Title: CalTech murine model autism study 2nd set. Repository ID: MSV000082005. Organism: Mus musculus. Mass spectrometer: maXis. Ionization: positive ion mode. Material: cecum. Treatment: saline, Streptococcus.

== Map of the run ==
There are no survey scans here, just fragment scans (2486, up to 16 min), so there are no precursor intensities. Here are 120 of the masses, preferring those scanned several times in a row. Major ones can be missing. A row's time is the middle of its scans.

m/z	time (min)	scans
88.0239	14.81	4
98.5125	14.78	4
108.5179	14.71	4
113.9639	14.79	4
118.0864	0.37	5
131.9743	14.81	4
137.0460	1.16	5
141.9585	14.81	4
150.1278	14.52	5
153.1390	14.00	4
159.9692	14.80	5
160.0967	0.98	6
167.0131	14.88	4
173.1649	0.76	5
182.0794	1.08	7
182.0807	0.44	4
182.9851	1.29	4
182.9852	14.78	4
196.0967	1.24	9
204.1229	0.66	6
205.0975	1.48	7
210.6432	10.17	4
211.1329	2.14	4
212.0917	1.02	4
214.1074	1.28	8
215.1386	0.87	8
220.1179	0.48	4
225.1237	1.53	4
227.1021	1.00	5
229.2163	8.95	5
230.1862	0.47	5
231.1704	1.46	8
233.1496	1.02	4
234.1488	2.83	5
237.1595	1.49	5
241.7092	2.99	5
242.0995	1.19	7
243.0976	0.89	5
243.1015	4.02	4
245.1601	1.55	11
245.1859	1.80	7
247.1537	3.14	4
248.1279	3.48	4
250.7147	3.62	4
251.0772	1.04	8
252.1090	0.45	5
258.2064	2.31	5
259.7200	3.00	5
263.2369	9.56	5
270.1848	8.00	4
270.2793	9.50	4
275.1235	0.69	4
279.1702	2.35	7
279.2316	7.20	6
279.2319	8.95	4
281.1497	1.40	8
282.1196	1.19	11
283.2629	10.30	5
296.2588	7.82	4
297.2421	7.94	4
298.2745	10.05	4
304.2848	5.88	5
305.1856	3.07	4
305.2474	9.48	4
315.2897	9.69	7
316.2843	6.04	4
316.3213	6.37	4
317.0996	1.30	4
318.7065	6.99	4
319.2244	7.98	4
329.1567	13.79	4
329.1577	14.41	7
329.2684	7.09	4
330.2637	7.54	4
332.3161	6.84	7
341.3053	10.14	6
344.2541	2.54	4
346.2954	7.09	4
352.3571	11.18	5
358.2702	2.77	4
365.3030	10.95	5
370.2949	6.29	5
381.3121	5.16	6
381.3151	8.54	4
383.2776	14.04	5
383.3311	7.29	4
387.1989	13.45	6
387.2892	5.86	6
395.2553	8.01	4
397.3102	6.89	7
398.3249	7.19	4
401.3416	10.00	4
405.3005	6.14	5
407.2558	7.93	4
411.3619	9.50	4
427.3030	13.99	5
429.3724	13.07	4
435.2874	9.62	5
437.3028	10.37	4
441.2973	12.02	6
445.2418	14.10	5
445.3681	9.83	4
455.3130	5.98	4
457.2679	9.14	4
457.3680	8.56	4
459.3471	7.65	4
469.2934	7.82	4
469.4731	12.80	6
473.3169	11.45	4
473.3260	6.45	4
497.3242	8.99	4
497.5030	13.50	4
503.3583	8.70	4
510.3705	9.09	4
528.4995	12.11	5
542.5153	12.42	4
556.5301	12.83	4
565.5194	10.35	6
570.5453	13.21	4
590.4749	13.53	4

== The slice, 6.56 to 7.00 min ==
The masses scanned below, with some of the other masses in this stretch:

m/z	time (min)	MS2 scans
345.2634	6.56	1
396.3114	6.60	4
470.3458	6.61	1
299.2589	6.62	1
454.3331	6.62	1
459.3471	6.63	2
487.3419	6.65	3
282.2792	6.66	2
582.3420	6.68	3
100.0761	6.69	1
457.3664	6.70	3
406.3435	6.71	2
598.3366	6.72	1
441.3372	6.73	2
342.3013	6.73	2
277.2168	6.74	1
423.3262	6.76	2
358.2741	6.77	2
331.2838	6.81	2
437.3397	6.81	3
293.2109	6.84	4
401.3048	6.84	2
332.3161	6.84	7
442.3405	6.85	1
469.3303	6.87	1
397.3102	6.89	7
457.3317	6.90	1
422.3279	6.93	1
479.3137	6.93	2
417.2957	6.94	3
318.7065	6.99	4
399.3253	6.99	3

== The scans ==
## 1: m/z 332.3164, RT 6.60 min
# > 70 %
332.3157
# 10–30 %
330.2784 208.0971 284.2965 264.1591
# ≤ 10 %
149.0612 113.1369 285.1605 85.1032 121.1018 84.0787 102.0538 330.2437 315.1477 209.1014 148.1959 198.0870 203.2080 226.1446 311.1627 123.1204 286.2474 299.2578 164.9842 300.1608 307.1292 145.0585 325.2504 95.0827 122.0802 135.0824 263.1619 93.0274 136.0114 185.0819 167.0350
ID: Best ion formula, uncertain: C19H42NO3+. A better scan would help confirm this.

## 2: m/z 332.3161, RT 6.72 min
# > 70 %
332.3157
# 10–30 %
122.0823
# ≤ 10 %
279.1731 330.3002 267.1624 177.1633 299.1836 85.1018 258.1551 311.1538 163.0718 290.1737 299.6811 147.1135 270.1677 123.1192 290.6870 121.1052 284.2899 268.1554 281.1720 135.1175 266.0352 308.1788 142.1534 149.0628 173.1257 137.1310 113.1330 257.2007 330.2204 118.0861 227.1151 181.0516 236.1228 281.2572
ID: Best ion formula, uncertain: C19H42NO3+.

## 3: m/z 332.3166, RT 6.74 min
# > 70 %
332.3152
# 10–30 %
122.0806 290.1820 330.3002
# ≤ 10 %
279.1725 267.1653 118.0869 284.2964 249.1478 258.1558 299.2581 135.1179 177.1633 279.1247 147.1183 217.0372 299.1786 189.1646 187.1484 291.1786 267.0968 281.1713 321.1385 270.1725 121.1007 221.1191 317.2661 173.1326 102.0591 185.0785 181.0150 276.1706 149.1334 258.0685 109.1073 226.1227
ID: Best ion formula, uncertain: C19H42NO3+.

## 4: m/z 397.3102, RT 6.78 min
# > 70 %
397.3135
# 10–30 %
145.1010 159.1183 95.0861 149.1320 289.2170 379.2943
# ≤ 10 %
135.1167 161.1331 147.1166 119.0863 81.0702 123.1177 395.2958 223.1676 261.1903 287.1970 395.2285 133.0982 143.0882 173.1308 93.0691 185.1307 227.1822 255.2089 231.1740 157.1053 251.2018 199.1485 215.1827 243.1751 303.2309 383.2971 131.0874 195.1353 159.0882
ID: Composition C27H41O2+; not identified further.
Fragment ions:
  397.3135 C27H41O2+ (precursor)
  383.2971 C26H39O2+ loss of CH2
  303.2309 C20H31O2+ loss of C7H10
  289.2170 C19H29O2+ loss of C8H12
  251.2018 C16H27O2+ loss of C11H14
  243.1751 C17H23O+ loss of C10H18O
  231.1740 C16H23O+ loss of C11H18O
  199.1485 C15H19+ loss of C12H22O2
  161.1331 C12H17+
  159.1183 C12H15+
  149.1320 C11H17+
  147.1166 C11H15+
  145.1010 C11H13+
  135.1167 C10H15+
  123.1177 C9H15+
  119.0863 C9H11+
  95.0861 C7H11+
  93.0691 C7H9+
  81.0702 C6H9+

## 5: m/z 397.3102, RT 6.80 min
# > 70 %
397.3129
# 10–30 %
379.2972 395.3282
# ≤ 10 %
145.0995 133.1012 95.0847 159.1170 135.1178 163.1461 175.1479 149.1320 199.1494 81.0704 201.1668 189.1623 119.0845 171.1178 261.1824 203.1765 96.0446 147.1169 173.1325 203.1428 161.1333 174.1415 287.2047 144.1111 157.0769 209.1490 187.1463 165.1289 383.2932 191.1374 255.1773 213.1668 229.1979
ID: Best ion formula, uncertain: C27H41O2+.
Fragment ions:
  397.3129 C27H41O2+ (precursor)
  383.2932 C26H39O2+ loss of CH2
  379.2972 C27H39O+ loss of H2O
  203.1428 C14H19O+ loss of C13H22O
  199.1494 C15H19+ loss of C12H22O2
  175.1479 C13H19+
  174.1415 C13H18+•
  173.1325 C13H17+
  171.1178 C13H15+
  165.1289 C11H17O+
  161.1333 C12H17+
  159.1170 C12H15+
  149.1320 C11H17+
  147.1169 C11H15+
  135.1178 C10H15+
  133.1012 C10H13+
  119.0845 C9H11+
  95.0847 C7H11+
  81.0704 C6H9+

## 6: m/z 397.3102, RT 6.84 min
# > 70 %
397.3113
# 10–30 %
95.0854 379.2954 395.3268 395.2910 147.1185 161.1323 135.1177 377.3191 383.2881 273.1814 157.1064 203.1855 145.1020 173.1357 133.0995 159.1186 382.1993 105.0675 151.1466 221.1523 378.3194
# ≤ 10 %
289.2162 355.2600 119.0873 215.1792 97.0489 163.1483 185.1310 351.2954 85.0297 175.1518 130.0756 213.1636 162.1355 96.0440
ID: Best ion formula, uncertain: C27H41O2+.

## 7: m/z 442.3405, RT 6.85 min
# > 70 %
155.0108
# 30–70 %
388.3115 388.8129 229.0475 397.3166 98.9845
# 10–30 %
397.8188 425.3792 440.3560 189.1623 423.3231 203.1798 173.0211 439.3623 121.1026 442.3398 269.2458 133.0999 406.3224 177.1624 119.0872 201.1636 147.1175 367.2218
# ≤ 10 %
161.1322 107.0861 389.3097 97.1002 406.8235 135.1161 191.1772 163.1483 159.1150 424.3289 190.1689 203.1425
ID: Neutral losses: 3 H2O to 388.3115. Low-mass fragments fit 163.1483 C12H19+, 147.1175 C11H15+, 121.1026 C9H13+, 107.0861 C8H11+, 97.1002 C7H13+. No confident formula. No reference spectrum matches.

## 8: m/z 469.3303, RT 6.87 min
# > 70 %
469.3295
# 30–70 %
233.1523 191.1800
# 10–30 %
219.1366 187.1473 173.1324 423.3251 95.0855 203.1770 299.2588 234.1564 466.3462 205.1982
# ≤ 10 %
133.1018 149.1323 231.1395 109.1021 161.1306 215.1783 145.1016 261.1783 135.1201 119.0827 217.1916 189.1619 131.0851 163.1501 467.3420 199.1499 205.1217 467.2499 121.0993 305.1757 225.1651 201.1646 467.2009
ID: Composition C30H45O4+; not identified further. A better scan would help confirm this.
Possible structures for C30H44O4 [M+H]+ (probability):
  C=C(C)C1CCC2(C(=O)O)CCC3(C)C(CCC4C5(C)C=C(O)C(=O)C(C)(C)C5CCC43C)C12 0.12
  not listed 0.88
Fragment ions:
  469.3295 C30H45O4+ (precursor)
  423.3251 C29H43O2+ loss of CH2O2
  305.1757 C18H25O4+ loss of C12H20
  299.2588 C18H35O3+ loss of C12H10O
  233.1523 C15H21O2+
  231.1395 C15H19O2+
  225.1651 C17H21+
  219.1366 C14H19O2+
  215.1783 C16H23+
  205.1217 C13H17O2+
  201.1646 C15H21+
  199.1499 C15H19+
  191.1800 C14H23+
  187.1473 C14H19+
  173.1324 C13H17+
  149.1323 C11H17+
  145.1016 C11H13+
  133.1018 C10H13+
  131.0851 C10H11+
  109.1021 C8H13+
  95.0855 C7H11+

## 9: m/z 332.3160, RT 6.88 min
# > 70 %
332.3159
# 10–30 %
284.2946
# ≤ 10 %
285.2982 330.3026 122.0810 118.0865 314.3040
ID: Best ion formula, uncertain: C19H42NO3+.
Fragment ions:
  332.3159 C19H42NO3+ (precursor)
  314.3040 C19H40NO2+ loss of H2O
  284.2946 C18H38NO+ loss of CH4O2
  122.0810 C4H12NO3+
  118.0865 C5H12NO2+

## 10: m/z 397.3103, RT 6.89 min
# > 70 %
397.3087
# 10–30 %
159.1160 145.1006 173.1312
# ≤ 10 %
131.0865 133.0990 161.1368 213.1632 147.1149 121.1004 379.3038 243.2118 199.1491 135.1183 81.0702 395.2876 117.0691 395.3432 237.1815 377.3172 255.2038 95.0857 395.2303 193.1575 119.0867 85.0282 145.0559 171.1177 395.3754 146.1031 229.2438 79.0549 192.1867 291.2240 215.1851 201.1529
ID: Composition C27H41O2+; not identified further.

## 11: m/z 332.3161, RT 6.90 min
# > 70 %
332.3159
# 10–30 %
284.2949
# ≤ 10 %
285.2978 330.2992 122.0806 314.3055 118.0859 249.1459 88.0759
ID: Likely formula C19H41NO3 ([M+H]+, ion C19H42NO3+).
Possible structures for C19H41NO3 [M+H]+ (probability):
  CCCCCCCCCCCCCCC[N+]([O-])(CCO)CCO (in silico) 0.20
  not listed 0.80
Fragment ions:
  332.3159 C19H42NO3+ (precursor)
  314.3055 C19H40NO2+ loss of H2O
  284.2949 C18H38NO+ loss of CH4O2
  122.0806 C4H12NO3+
  118.0859 C5H12NO2+
  88.0759 C4H10NO+

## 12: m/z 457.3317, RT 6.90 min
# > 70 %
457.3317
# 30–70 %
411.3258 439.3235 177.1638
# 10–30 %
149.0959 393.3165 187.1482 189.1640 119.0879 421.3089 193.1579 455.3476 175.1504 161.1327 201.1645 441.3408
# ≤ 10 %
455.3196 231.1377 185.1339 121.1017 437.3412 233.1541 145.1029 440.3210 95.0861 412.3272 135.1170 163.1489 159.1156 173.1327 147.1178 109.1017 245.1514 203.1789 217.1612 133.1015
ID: Composition C29H45O4+; not identified further.
Fragment ions:
  457.3317 C29H45O4+ (precursor)
  439.3235 C29H43O3+ loss of H2O
  421.3089 C29H41O2+ loss of 2 H2O
  411.3258 C28H43O2+ loss of CH2O2
  393.3165 C28H41O+ loss of CH2O2 + H2O
  233.1541 C15H21O2+
  231.1377 C15H19O2+
  203.1789 C15H23+
  201.1645 C15H21+
  193.1579 C13H21O+
  189.1640 C14H21+
  187.1482 C14H19+
  185.1339 C14H17+
  177.1638 C13H21+
  173.1327 C13H17+
  163.1489 C12H19+
  161.1327 C12H17+
  149.0959 C10H13O+
  147.1178 C11H15+
  135.1170 C10H15+
  133.1015 C10H13+
  121.1017 C9H13+
  109.1017 C8H13+
  95.0861 C7H11+

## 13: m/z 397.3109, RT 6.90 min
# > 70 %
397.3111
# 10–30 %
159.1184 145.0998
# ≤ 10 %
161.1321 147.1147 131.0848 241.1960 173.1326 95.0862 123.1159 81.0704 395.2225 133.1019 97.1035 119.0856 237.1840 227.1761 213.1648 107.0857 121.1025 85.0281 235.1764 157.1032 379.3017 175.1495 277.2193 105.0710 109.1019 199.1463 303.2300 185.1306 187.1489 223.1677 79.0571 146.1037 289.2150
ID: Composition C27H41O2+; not identified further.
Possible structures (probability):
  3beta,7alpha-Dihydroxy-5-cholestenoate, CC(CCCC(C)C1CCC2C3C(O)C=C4CC(O)CCC4(C)C3CCC12C)C(=O)O as [M+H-2H2O]+ 0.22
  CC(CCCC(C)C1CCC2C3C=CC4=CC(O)CCC4(C)C3CCC12C)C(=O)O as [M+H-H2O]+ 0.04
  3beta,4beta-dihydroxycholest-5-en-26-oate, CC(CCCC(C)C1CCC2C3CC=C4C(O)C(O)CCC4(C)C3CCC12C)C(=O)O as [M+H-2H2O]+ 0.04
  not listed 0.70
Fragment ions:
  397.3111 C27H41O2+ (precursor)
  379.3017 C27H39O+ loss of H2O
  303.2300 C20H31O2+ loss of C7H10
  289.2150 C19H29O2+ loss of C8H12
  241.1960 C18H25+ loss of C9H16O2
  237.1840 C15H25O2+ loss of C12H16
  213.1648 C16H21+ loss of C11H20O2
  187.1489 C14H19+
  175.1495 C13H19+
  173.1326 C13H17+
  161.1321 C12H17+
  159.1184 C12H15+
  133.1019 C10H13+
  131.0848 C10H11+
  123.1159 C9H15+
  121.1025 C9H13+
  119.0856 C9H11+
  109.1019 C8H13+
  107.0857 C8H11+
  105.0710 C8H9+
  95.0862 C7H11+
  85.0281 C4H5O2+
  81.0704 C6H9+

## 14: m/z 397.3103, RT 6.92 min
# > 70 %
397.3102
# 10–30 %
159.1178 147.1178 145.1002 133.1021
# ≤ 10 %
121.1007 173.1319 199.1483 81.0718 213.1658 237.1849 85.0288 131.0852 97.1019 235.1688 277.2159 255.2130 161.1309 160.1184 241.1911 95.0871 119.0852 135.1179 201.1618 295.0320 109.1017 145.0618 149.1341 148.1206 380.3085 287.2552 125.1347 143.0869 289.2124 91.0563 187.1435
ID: Likely formula C27H44O4 ([M+H-2H2O]+, ion C27H41O2+). Class: Steroids and steroid derivatives.
Fragment ions:
  397.3102 C27H41O2+ (precursor)
  380.3085 C27H40O+•
  277.2159 C18H29O2+ loss of C9H12
  255.2130 C19H27+ loss of C8H14O2
  237.1849 C15H25O2+ loss of C12H16
  235.1688 C15H23O2+ loss of C12H18
  213.1658 C16H21+ loss of C11H20O2
  199.1483 C15H19+ loss of C12H22O2
  173.1319 C13H17+
  159.1178 C12H15+
  147.1178 C11H15+
  145.1002 C11H13+
  143.0869 C11H11+
  135.1179 C10H15+
  133.1021 C10H13+
  131.0852 C10H11+
  121.1007 C9H13+
  119.0852 C9H11+
  109.1017 C8H13+
  97.1019 C7H13+
  85.0288 C4H5O2+

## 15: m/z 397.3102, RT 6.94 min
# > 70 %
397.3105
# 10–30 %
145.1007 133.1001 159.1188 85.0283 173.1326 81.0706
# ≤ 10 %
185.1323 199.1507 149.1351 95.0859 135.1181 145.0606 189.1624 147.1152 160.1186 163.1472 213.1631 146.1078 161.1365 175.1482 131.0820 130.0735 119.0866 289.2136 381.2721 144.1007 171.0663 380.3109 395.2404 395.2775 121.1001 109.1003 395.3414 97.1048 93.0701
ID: Best ion formula, uncertain: C27H41O2+.

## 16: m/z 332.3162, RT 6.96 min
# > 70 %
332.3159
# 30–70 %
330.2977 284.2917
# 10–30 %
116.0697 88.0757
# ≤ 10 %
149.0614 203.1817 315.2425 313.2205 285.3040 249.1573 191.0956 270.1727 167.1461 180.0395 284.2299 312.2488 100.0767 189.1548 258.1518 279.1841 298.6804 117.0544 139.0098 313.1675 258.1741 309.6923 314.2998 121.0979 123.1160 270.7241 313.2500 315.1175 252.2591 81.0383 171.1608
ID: Best ion formula, uncertain: C19H42NO3+.

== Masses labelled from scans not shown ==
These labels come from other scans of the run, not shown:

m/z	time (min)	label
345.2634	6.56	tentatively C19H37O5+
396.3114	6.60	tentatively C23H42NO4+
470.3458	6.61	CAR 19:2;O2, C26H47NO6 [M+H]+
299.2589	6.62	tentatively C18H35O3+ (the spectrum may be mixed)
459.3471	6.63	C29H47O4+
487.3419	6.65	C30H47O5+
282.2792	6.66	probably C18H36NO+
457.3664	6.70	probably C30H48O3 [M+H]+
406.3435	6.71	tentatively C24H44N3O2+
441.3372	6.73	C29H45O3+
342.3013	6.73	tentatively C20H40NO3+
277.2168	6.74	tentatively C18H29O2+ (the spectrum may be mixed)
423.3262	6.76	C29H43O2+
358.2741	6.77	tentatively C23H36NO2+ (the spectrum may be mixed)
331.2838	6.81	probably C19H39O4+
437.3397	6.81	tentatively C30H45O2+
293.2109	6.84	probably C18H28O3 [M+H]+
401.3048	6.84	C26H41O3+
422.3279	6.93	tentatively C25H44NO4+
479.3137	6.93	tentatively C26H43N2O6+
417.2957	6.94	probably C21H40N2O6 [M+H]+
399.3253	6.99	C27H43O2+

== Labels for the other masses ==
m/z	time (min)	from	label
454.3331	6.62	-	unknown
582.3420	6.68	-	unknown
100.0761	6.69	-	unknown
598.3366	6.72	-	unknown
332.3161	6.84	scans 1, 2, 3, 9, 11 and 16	probably C19H41NO3 [M+H]+
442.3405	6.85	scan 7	unknown
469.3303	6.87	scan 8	probably C30H45O4+
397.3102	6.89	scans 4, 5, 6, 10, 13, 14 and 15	probably C27H44O4 [M+H-2H2O]+
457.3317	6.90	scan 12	C29H45O4+
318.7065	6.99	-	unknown